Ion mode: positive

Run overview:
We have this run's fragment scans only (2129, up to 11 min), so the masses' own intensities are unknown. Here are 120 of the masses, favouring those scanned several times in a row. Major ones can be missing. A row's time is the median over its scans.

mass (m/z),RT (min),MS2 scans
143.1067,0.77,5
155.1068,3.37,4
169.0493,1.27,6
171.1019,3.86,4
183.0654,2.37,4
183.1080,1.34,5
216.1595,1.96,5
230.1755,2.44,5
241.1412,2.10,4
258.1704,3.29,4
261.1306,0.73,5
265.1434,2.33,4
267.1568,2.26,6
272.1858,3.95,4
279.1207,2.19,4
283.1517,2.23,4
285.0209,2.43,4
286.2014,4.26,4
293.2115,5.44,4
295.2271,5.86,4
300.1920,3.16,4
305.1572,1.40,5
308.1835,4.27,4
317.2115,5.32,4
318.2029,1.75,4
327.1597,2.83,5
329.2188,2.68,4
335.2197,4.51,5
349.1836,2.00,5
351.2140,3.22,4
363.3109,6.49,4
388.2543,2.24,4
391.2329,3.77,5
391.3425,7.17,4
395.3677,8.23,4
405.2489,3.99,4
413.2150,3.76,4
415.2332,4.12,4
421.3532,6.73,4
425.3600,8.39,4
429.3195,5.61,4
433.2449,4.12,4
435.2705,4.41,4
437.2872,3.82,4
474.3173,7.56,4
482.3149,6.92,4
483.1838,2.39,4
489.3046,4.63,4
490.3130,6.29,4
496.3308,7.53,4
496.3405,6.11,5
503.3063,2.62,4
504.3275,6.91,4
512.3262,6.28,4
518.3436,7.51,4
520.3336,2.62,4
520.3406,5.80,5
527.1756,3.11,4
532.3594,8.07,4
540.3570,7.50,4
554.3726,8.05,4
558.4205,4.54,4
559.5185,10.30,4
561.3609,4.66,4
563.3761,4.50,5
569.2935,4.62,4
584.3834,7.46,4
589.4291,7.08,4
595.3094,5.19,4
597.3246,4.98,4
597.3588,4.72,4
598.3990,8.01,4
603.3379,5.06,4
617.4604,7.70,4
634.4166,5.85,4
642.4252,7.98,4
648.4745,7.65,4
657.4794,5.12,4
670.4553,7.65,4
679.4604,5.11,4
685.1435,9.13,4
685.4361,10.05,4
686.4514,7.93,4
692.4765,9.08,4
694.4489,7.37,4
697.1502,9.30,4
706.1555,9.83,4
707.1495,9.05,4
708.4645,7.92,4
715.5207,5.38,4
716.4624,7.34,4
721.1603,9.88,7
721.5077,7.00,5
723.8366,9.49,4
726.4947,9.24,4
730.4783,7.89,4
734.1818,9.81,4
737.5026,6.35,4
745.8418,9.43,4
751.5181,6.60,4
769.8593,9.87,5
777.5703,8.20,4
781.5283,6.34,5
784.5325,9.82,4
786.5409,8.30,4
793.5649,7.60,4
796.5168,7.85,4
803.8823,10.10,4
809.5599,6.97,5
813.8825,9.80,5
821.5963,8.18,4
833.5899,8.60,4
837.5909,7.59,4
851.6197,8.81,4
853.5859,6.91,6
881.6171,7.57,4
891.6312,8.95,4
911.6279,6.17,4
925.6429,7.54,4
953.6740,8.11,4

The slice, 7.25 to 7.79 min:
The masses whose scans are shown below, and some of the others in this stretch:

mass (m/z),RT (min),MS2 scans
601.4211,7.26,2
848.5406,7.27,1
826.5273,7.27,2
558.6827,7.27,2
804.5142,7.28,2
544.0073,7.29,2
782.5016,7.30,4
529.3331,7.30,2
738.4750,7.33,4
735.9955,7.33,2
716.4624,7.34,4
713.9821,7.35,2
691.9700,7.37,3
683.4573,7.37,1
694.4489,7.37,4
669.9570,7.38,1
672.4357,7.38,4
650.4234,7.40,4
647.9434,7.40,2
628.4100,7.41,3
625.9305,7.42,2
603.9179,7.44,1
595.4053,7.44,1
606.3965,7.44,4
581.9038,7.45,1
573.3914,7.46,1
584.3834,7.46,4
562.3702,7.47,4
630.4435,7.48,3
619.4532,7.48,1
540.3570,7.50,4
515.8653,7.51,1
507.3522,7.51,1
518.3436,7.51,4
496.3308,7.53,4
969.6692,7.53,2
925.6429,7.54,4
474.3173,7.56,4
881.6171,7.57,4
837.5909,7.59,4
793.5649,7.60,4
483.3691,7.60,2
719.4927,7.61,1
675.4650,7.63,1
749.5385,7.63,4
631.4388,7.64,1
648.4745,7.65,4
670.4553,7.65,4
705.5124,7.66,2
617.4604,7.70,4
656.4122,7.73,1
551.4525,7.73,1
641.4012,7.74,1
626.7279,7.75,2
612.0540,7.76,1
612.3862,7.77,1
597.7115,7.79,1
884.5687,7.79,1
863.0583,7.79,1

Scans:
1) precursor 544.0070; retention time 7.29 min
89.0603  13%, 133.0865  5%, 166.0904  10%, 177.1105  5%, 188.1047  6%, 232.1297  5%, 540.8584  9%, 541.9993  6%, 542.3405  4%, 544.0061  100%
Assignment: Fragments with one fitting formula: 89.0603 C4H9O2+.

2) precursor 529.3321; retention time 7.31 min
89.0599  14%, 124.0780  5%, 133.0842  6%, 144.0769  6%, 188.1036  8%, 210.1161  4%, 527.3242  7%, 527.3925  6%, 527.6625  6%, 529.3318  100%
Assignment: Fragments with one fitting formula: 89.0599 C4H9O2+.

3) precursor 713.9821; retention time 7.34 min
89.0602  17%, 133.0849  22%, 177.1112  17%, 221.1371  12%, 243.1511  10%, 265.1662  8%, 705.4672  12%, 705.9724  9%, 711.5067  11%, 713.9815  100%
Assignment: Fragments with one fitting formula: 89.0602 C4H9O2+.

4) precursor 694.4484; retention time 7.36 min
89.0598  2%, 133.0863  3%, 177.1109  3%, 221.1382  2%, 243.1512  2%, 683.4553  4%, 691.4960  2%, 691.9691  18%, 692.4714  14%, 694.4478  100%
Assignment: Fragments with one fitting formula: 133.0863 C6H13O3+, 89.0598 C4H9O2+.

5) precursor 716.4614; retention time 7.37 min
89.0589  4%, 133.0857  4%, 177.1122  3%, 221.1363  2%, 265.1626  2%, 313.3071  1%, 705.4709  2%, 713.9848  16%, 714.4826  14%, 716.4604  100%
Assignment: Ion formula probably C34H70NO12S+. This scan alone may not settle the call.

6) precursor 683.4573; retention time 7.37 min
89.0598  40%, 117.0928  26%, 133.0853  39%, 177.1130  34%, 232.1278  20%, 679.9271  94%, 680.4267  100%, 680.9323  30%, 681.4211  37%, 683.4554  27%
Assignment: Fragments with one fitting formula: 89.0598 C4H9O2+.

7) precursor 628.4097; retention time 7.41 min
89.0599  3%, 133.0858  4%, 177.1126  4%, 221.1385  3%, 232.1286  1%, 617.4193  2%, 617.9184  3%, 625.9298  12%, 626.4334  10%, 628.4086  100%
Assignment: Ion formula probably C30H62NO10S+. This scan alone may not settle the call.

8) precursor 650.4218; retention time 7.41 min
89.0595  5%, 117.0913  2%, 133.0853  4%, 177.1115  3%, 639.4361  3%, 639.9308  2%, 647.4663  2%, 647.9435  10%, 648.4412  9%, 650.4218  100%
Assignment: Fragments with one fitting formula: 117.0913 C6H13O2+, 89.0595 C4H9O2+.

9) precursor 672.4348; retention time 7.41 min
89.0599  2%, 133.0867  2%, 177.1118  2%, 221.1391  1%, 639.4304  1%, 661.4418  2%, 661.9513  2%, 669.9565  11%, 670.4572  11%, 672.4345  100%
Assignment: Fragments with one fitting formula: 89.0599 C4H9O2+.

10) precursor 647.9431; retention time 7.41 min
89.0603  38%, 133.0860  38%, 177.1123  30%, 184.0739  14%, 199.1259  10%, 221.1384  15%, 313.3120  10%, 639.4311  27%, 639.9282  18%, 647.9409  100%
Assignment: Fragments with one fitting formula: 133.0860 C6H13O3+.

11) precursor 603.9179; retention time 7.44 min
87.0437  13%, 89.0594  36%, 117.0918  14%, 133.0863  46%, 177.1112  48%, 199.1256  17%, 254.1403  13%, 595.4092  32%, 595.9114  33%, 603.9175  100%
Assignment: Fragments with one fitting formula: 133.0863 C6H13O3+, 89.0594 C4H9O2+, 87.0437 C4H7O2+.

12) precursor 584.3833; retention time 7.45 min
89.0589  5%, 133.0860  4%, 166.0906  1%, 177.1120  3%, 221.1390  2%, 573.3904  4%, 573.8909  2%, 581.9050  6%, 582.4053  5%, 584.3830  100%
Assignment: Fragments with one fitting formula: 133.0860 C6H13O3+, 89.0589 C4H9O2+.

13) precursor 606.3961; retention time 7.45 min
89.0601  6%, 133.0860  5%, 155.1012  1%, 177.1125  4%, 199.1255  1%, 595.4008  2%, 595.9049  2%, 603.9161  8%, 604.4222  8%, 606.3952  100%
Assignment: Fragments with one fitting formula: 133.0860 C6H13O3+, 89.0601 C4H9O2+.

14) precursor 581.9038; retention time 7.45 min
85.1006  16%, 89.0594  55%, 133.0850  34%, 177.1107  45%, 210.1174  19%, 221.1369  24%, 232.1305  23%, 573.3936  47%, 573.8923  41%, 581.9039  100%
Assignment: Fragments with one fitting formula: 89.0594 C4H9O2+, 85.1006 C6H13+.

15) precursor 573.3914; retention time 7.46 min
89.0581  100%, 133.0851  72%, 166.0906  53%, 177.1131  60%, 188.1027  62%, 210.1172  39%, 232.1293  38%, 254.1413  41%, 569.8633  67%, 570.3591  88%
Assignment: Unassigned.

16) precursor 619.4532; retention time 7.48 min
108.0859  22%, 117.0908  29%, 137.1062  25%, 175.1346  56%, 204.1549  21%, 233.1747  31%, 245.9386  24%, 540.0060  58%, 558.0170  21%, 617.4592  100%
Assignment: Fragments with one fitting formula: 117.0908 C6H13O2+.

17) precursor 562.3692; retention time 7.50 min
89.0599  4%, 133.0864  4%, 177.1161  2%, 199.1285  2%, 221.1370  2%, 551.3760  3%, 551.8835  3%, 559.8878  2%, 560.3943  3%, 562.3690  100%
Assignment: Fragments with one fitting formula: 133.0864 C6H13O3+, 89.0599 C4H9O2+.

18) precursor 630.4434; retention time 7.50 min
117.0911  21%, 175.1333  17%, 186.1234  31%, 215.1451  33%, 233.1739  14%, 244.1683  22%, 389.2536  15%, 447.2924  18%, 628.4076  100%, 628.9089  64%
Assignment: Fragments with one fitting formula: 117.0911 C6H13O2+.

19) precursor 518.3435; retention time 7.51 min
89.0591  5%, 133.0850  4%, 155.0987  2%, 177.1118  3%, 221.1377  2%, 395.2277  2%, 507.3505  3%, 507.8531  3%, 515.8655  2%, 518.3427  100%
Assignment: Fragments with one fitting formula: 89.0591 C4H9O2+.

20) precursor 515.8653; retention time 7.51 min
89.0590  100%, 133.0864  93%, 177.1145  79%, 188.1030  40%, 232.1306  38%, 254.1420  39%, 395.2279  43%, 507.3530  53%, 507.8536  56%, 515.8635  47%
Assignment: Fragments with one fitting formula: 133.0864 C6H13O3+, 89.0590 C4H9O2+.

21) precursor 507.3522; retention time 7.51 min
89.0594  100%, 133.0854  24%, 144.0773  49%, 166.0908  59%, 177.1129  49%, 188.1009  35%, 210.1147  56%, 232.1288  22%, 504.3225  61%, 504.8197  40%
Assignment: Fragments with one fitting formula: 89.0594 C4H9O2+.

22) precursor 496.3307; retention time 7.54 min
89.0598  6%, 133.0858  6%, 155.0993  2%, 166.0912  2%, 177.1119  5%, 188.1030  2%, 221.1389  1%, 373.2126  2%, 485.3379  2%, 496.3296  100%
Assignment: Fragments with one fitting formula: 133.0858 C6H13O3+, 89.0598 C4H9O2+.

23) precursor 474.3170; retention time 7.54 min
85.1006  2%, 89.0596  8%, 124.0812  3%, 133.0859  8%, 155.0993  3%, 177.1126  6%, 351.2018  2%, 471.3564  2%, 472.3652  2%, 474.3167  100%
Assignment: Fragments with one fitting formula: 133.0859 C6H13O3+, 89.0596 C4H9O2+, 85.1006 C6H13+.

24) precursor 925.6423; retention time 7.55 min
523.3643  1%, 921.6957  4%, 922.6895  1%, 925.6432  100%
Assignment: Ion formula probably C46H94NaO16+. Another ion of the same compound would help confirm this.

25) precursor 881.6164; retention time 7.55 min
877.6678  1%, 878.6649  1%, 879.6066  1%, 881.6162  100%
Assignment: Ion formula probably C44H90NaO15+. Another ion of the same compound would help confirm this.

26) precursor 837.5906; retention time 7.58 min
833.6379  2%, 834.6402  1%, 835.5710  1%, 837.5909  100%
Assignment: Ion formula probably C42H86NaO14+. Another ion of the same compound would help confirm this.

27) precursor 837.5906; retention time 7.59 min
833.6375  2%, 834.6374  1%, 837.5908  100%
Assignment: Ion formula probably C42H86NaO14+. Another ion of the same compound would help confirm this.

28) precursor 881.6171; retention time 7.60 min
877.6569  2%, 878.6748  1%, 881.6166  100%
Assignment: Ion formula probably C44H90NaO15+. Another ion of the same compound would help confirm this.

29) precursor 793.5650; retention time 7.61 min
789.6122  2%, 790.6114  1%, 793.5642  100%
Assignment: Ion formula probably C40H82NaO13+. Another ion of the same compound would help confirm this.

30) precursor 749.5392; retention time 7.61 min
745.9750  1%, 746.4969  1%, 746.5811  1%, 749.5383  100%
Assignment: Ion formula probably C38H78NaO12+. Another ion of the same compound would help confirm this.

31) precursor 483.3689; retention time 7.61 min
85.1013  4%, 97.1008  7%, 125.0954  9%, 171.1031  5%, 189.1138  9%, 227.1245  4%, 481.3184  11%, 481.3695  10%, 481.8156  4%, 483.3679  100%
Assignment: Ion formula probably C28H51O6+. This scan alone may not settle the call.

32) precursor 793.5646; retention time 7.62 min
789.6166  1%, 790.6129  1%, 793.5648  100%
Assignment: Ion formula probably C40H82NaO13+. Another ion of the same compound would help confirm this.

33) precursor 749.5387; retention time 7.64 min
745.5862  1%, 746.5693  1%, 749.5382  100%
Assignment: Ion formula probably C38H78NaO12+. Another ion of the same compound would help confirm this.

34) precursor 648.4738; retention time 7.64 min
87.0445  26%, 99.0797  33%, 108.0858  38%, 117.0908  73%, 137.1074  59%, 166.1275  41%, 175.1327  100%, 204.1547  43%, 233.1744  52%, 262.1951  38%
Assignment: Fragments with one fitting formula: 137.1074 C8H13N2+, 117.0908 C6H13O2+, 87.0445 C4H7O2+.

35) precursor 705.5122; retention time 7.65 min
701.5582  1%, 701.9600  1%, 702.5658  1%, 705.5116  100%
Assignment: Ion formula probably C36H74NaO11+. Another ion of the same compound would help confirm this.

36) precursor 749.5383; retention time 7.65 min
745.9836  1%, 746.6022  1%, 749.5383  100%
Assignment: Ion formula probably C38H78NaO12+. Another ion of the same compound would help confirm this.

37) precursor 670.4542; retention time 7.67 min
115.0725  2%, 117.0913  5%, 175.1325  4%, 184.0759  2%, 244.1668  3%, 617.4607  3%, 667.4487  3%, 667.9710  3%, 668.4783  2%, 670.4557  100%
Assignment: Fragments with one fitting formula: 117.0913 C6H13O2+.

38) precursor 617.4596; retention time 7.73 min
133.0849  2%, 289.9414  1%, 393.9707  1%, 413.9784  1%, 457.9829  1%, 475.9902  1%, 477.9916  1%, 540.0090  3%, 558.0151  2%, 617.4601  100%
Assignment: Ion formula probably C32H66NaO9+. Another ion of the same compound would help confirm this.

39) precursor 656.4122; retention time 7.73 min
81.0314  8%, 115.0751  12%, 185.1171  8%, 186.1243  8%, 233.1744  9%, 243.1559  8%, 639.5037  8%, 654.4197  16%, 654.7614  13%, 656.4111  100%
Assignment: Fragments with one fitting formula: 115.0751 C6H11O2+.

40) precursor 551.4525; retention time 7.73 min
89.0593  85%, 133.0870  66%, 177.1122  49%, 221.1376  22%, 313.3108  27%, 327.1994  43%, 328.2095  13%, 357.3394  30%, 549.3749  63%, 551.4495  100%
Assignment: Likely formula C30H62O8 ([M+H]+, ion C30H63O8+). This scan alone may not settle the call.
Candidates for C30H62O8 [M+H]+, with the chance of each: 0.28 CCCCCCCCCCCCCCCCOCCOCCOCCOCCOCCOCCOCCO | 0.72 none of these
Peak formulas, by exact mass: 313.3108 C20H41O2+ | 327.1994 C14H31O8+ | 551.4495 precursor

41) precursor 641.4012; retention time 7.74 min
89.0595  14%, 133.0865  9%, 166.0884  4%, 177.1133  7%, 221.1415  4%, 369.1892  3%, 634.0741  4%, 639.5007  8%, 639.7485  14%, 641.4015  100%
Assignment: Ion formula probably C36H58NaO8+. This scan alone may not settle the call.

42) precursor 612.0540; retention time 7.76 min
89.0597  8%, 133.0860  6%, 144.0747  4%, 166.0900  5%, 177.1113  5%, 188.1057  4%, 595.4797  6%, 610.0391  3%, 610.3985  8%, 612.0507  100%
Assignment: Fragments with one fitting formula: 133.0860 C6H13O3+, 89.0597 C4H9O2+.

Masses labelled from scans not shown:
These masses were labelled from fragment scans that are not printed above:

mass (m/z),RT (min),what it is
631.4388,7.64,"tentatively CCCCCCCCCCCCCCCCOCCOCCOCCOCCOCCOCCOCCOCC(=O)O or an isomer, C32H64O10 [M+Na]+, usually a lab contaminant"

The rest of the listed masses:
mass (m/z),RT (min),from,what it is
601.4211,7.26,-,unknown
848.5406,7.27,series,"likely a PEG-type polymer or detergent, in a series with steps of C2H4O"
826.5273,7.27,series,"likely a PEG-type polymer or detergent, in a series with steps of C2H4O"
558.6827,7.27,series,"likely a PEG-type polymer or detergent, in a series with steps of C2H4O"
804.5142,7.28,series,"likely a PEG-type polymer or detergent, in a series with steps of C2H4O"
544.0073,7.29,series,"likely a PEG-type polymer or detergent, in a series with steps of C2H4O"
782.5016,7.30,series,"likely a PEG-type polymer or detergent, in a series with steps of C2H4O"
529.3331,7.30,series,"likely a PEG-type polymer or detergent, in a series with steps of C2H4O"
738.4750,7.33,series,"likely a PEG-type polymer or detergent, in a series with steps of C2H4O"
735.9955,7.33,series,"likely a PEG-type polymer or detergent, in a series with steps of C2H4O"
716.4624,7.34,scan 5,"tentatively C34H70NO12S+, in a PEG-type series, so probably a contaminant"
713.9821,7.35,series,"likely a PEG-type polymer or detergent, in a series with steps of C2H4O"
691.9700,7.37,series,"likely a PEG-type polymer or detergent, in a series with steps of C2H4O"
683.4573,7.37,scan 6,unknown
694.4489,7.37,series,"likely a PEG-type polymer or detergent, in a series with steps of C2H4O"
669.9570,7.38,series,"likely a PEG-type polymer or detergent, in a series with steps of C2H4O"
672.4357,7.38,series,"likely a PEG-type polymer or detergent, in a series with steps of C2H4O"
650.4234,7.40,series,"likely a PEG-type polymer or detergent, in a series with steps of C2H4O"
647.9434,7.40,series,"likely a PEG-type polymer or detergent, in a series with steps of C2H4O"
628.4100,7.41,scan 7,"tentatively C30H62NO10S+, in a PEG-type series, so probably a contaminant"
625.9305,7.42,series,"likely a PEG-type polymer or detergent, in a series with steps of C2H4O"
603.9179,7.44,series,"likely a PEG-type polymer or detergent, in a series with steps of C2H4O"
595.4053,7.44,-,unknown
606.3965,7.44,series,"likely a PEG-type polymer or detergent, in a series with steps of C2H4O"
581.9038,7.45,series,"likely a PEG-type polymer or detergent, in a series with steps of C2H4O"
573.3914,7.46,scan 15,unknown
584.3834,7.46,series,"likely a PEG-type polymer or detergent, in a series with steps of C2H4O"
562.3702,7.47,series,"likely a PEG-type polymer or detergent, in a series with steps of C2H4O"
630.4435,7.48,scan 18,unknown
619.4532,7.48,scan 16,unknown
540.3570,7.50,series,"likely a PEG-type polymer or detergent, in a series with steps of C2H4O"
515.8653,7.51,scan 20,unknown
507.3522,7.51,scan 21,unknown
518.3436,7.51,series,"likely a PEG-type polymer or detergent, in a series with steps of C2H4O"
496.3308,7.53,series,"likely a PEG-type polymer or detergent, in a series with steps of C2H4O"
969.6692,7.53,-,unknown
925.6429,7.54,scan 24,tentatively C46H94NaO16+
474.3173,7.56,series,"likely a PEG-type polymer or detergent, in a series with steps of C2H4O"
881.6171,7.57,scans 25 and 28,tentatively C44H90NaO15+
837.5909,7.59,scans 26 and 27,tentatively C42H86NaO14+
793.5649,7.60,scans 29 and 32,tentatively C40H82NaO13+
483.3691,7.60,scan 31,tentatively C28H51O6+
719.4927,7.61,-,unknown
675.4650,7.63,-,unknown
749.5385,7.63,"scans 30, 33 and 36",tentatively C38H78NaO12+
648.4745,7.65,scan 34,unknown
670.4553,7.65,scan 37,unknown
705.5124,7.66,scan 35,tentatively C36H74NaO11+
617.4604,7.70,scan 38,tentatively C32H66NaO9+
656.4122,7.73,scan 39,unknown
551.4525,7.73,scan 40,probably C30H62O8 [M+H]+
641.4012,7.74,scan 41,tentatively C36H58NaO8+
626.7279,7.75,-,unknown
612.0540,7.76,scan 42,unknown
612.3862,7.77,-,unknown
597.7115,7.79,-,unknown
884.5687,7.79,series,"likely a PEG-type polymer or detergent, in a series with steps of C2H4O"
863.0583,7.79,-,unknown